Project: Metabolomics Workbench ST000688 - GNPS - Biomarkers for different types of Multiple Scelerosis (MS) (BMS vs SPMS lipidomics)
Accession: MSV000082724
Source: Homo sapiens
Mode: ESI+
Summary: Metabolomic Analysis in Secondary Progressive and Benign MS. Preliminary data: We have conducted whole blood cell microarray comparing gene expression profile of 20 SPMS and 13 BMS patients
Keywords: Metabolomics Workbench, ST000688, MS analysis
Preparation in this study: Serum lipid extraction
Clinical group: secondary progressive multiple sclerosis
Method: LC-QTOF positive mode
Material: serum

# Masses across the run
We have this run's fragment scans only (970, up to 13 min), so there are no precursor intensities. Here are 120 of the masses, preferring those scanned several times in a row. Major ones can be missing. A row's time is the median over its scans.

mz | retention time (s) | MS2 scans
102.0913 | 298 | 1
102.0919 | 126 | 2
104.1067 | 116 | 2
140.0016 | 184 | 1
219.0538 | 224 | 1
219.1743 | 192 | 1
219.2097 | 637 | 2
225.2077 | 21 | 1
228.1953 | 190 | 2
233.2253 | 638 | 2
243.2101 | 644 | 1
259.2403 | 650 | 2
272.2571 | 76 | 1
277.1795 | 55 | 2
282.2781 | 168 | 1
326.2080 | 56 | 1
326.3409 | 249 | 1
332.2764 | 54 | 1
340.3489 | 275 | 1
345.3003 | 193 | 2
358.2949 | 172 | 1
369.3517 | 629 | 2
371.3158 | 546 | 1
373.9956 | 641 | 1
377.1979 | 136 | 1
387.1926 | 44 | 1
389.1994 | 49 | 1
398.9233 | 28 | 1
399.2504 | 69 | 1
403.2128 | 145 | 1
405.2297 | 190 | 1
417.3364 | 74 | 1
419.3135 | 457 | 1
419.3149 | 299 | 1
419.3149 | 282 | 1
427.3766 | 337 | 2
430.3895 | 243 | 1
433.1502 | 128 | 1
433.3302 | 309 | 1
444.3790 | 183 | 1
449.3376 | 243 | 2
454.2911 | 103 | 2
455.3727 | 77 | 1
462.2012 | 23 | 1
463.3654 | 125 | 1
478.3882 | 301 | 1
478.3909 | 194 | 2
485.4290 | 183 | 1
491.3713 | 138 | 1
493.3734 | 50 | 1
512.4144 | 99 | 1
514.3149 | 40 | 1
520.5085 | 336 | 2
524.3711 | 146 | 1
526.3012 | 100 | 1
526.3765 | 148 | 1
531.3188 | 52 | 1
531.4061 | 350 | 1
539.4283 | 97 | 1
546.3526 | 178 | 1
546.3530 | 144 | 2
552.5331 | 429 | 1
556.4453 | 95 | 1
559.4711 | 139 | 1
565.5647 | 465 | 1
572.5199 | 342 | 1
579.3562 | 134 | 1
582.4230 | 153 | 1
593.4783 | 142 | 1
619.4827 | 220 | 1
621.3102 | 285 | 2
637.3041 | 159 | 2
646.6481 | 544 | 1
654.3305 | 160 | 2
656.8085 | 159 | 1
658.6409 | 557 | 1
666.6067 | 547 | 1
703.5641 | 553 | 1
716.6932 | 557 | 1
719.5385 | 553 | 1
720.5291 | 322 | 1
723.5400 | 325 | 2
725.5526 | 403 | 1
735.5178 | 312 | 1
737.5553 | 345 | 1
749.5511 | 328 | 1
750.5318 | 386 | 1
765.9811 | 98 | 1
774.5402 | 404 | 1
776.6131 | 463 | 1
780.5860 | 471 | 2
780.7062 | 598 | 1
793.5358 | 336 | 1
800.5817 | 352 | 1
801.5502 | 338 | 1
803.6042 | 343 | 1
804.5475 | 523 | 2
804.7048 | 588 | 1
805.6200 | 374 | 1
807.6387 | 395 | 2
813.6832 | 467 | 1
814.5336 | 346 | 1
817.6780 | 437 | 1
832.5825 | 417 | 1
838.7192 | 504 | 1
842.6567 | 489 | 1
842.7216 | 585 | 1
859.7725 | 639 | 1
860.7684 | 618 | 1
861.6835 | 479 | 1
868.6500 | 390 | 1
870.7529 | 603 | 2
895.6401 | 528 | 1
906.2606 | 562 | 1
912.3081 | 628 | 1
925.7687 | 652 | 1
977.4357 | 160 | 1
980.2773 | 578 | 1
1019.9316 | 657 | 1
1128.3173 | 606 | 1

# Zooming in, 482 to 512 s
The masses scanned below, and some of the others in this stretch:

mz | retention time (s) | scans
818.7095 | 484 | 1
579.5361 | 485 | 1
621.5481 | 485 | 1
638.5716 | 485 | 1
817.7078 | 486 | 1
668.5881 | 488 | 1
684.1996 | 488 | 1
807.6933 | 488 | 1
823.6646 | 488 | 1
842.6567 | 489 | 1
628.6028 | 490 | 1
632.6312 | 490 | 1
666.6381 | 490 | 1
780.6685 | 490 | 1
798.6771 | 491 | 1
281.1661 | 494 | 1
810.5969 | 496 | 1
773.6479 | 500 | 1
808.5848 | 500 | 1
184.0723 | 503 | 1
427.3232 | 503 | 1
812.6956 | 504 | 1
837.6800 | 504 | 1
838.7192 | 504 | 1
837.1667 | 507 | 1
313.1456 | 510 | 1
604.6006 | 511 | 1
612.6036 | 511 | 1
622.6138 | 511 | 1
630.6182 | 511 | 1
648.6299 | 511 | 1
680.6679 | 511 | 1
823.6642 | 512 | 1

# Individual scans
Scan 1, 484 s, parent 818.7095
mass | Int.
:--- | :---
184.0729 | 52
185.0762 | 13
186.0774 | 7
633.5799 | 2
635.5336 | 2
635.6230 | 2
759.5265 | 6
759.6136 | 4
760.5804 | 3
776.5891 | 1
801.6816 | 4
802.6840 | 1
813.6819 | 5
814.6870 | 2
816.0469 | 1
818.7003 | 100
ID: Likely the lipid SM 41:1;O2 (C46H93N2O6P, [M+NH4]+). Another ion of the same compound would help confirm this.

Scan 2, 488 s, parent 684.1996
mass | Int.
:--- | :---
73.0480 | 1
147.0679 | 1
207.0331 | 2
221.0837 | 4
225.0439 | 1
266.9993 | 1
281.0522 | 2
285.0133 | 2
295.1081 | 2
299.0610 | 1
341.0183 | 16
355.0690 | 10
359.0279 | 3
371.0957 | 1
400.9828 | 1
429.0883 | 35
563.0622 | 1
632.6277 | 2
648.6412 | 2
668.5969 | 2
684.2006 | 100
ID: Likely siloxane background ion.

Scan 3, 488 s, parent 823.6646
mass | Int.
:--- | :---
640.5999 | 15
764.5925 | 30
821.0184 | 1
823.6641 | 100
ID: Elutes with scan 1, and the two masses fit one molecule, C46H93N2O6P, as [M+NH4]+ there and [M+Na]+ here. Lipid SM 41:1;O2 (C46H93N2O6P, [M+Na]+); chains and positions are not fixed.

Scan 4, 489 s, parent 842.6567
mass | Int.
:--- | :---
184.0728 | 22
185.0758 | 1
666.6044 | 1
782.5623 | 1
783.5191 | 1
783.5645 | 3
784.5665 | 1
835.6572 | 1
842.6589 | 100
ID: PC 40:2, C48H92NO8P, [M+H]+; phosphatidylcholine by its class-specific fragments. Only the total of carbons and double bonds is known.

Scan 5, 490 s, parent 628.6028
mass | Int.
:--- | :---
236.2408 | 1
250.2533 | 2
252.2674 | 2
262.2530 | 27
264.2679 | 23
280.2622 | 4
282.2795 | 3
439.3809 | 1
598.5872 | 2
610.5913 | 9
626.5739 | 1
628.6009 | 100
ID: Fragments are those of a ceramide. Mass fits Cer 42:3;O2, C42H79NO3, as [M+H-H2O]+. Only the total of carbons and double bonds is known.

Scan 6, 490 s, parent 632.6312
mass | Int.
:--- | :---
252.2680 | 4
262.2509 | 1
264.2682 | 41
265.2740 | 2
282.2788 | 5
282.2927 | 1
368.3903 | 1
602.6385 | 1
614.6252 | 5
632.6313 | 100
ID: Assigned ions: 614.6252 C42H80NO+, 282.2788 C18H36NO+, 264.2682 C18H34N+. Lipid: Cer 18:1;O2/24:0 (C42H83NO3, [M+H-H2O]+). Double-bond positions are not determined.

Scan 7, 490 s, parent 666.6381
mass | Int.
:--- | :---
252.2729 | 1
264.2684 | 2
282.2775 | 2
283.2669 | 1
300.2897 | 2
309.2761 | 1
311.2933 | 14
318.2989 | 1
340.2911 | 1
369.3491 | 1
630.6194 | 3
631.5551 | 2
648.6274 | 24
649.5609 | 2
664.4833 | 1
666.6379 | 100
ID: Assigned ions: 648.6274 C42H82NO3+, 630.6194 C42H80NO2+, 311.2933 C20H39O2+, 300.2897 C18H38NO2+, 282.2775 C18H36NO+, 264.2684 C18H34N+. Likely formula C42H83NO4 ([M+H]+, ion C42H84NO4+).

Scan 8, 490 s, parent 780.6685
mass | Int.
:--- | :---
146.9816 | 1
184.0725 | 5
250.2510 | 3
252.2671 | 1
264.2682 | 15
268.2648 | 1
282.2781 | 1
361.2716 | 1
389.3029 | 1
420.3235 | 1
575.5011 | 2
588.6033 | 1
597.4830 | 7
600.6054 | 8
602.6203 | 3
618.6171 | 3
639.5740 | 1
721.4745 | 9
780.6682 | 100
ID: Precursor loses C6H10O5 to 618.6171, C6H12O6 to 600.6054.

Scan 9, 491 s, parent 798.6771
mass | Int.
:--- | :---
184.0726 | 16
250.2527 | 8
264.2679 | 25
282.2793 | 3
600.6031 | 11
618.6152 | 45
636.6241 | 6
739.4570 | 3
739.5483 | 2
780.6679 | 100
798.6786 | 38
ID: Assigned ions: 780.6679 C47H90NO7+, 636.6241 C41H82NO3+, 618.6152 C41H80NO2+, 600.6031 C41H78NO+, 264.2679 C18H34N+, 250.2527 C17H32N+. Likely formula C47H91NO8 ([M+H]+, ion C47H92NO8+).

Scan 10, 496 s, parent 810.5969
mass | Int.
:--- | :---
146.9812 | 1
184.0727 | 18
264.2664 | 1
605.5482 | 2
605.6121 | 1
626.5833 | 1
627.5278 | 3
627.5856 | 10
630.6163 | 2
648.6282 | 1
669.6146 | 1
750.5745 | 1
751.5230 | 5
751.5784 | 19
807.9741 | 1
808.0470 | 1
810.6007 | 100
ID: Precursor loses C3H9N to 751.5230. Tentative composition C46H85NO8P+.

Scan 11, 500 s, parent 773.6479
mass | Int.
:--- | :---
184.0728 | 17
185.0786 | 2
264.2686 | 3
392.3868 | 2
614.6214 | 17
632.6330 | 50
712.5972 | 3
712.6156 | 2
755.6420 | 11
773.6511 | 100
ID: The ion is C44H90N2O6P+. Class: Organic phosphoric acids and derivatives.

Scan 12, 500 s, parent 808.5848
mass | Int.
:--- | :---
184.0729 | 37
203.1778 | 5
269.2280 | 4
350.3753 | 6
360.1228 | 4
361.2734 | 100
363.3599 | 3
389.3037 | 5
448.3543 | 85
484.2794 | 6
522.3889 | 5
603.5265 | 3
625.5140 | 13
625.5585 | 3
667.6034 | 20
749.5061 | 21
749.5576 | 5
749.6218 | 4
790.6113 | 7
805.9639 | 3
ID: Likely the lipid PC 38:5 (C46H82NO8P, [M+H]+).

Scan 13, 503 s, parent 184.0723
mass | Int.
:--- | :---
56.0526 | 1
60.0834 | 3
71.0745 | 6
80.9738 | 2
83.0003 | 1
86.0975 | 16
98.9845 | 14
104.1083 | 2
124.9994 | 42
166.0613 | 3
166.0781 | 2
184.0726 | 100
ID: Peaks explained: 124.9994 C2H6O4P+, 98.9845 H4O4P+, 86.0975 C5H12N+, 80.9738 H2O3P+. The ion is C5H15NO4P+.

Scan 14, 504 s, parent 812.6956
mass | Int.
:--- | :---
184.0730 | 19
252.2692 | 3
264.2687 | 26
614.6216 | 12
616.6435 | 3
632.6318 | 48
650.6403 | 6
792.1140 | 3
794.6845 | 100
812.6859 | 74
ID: [M+H]+ of C48H93NO8. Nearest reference: HexCer 18:1;O2/24:0; the fit is partial. Double-bond positions are not determined.

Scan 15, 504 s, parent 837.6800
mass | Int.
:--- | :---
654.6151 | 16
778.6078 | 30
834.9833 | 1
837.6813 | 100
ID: Precursor loses C3H9N to 778.6078. Likely the lipid SM 42:1;O2 (C47H95N2O6P, [M+Na]+).

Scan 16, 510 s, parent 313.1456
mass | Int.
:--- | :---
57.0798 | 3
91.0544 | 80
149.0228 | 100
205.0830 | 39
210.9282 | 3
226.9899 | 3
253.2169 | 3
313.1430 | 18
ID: Assigned product ions: 149.0228 C8H5O3+, 91.0544 C7H7+. Likely Benzyl butyl phthalate, CCCCOC(=O)c1ccccc1C(=O)OCc1ccccc1 or a close isomer (C19H20O4, [M+H]+).
Structure candidates for C19H20O4 [M+H]+, most likely first: Benzyl butyl phthalate, CCCCOC(=O)c1ccccc1C(=O)OCc1ccccc1 45%; not listed 55%

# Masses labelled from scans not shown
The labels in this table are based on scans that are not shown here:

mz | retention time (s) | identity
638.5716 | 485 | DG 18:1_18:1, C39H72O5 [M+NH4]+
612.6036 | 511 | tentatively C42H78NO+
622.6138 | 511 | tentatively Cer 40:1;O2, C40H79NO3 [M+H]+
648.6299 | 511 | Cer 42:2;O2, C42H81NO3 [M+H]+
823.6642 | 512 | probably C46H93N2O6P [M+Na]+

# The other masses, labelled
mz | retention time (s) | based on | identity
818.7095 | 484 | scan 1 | likely SM 41:1;O2, C46H93N2O6P [M+NH4]+
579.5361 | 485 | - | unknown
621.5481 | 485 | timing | probably [M+H]+ of the molecule that gives 638.5716 (DG 18:1_18:1)
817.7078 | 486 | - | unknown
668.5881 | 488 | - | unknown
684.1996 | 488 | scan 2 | probably a siloxane background ion
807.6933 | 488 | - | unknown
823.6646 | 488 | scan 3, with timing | probably [M+Na]+ of the molecule that gives 818.7095 (likely SM 41:1;O2)
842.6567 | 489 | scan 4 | PC 40:2, C48H92NO8P [M+H]+
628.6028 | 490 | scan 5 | Cer 42:3;O2, C42H79NO3 [M+H-H2O]+
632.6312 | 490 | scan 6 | Cer 18:1;O2/24:0, C42H83NO3 [M+H-H2O]+
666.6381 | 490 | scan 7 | probably C42H83NO4 [M+H]+
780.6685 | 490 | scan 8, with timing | probably [M+H-H2O]+ of the molecule that gives 798.6771 (C47H91NO8)
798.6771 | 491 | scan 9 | probably C47H91NO8 [M+H]+
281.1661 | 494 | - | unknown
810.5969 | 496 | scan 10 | tentatively C46H85NO8P+
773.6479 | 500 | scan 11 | C44H90N2O6P+
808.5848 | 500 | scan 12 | likely PC 38:5, C46H82NO8P [M+H]+
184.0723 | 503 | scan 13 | C5H15NO4P+
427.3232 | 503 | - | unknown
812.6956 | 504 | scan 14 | tentatively HexCer 18:1;O2/24:0 or an isomer, C48H93NO8 [M+H]+
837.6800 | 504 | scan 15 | likely SM 42:1;O2, C47H95N2O6P [M+Na]+
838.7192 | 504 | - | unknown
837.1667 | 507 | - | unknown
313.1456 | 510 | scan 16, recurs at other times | likely Benzyl butyl phthalate or an isomer, C19H20O4 [M+H]+, usually a lab contaminant (perhaps background, or a peak's tail)
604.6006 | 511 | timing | probably [M+H-H2O]+ of the molecule that gives 622.6138 (tentatively Cer 40:1;O2)
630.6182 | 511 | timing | probably [M+H-H2O]+ of the molecule that gives 648.6299 (Cer 42:2;O2)
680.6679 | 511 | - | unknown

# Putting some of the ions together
- At 484 s, 2 masses probably come from one molecule, likely SM 41:1;O2 (C46H93N2O6P): 818.7095 [M+NH4]+ and 823.6646 [M+Na]+.
- At 485 s, 2 masses probably come from one molecule, DG 18:1_18:1 (C39H72O5): 638.5716 [M+NH4]+ and 621.5481 [M+H]+.
- At 491 s, 2 masses probably come from one molecule, C47H91NO8: 798.6771 [M+H]+ and 780.6685 [M+H-H2O]+.
- At 511 s, 2 masses probably come from one molecule, tentatively Cer 40:1;O2 (C40H79NO3): 622.6138 [M+H]+ and 604.6006 [M+H-H2O]+.
- At 511 s, 2 masses probably come from one molecule, Cer 42:2;O2 (C42H81NO3): 648.6299 [M+H]+ and 630.6182 [M+H-H2O]+.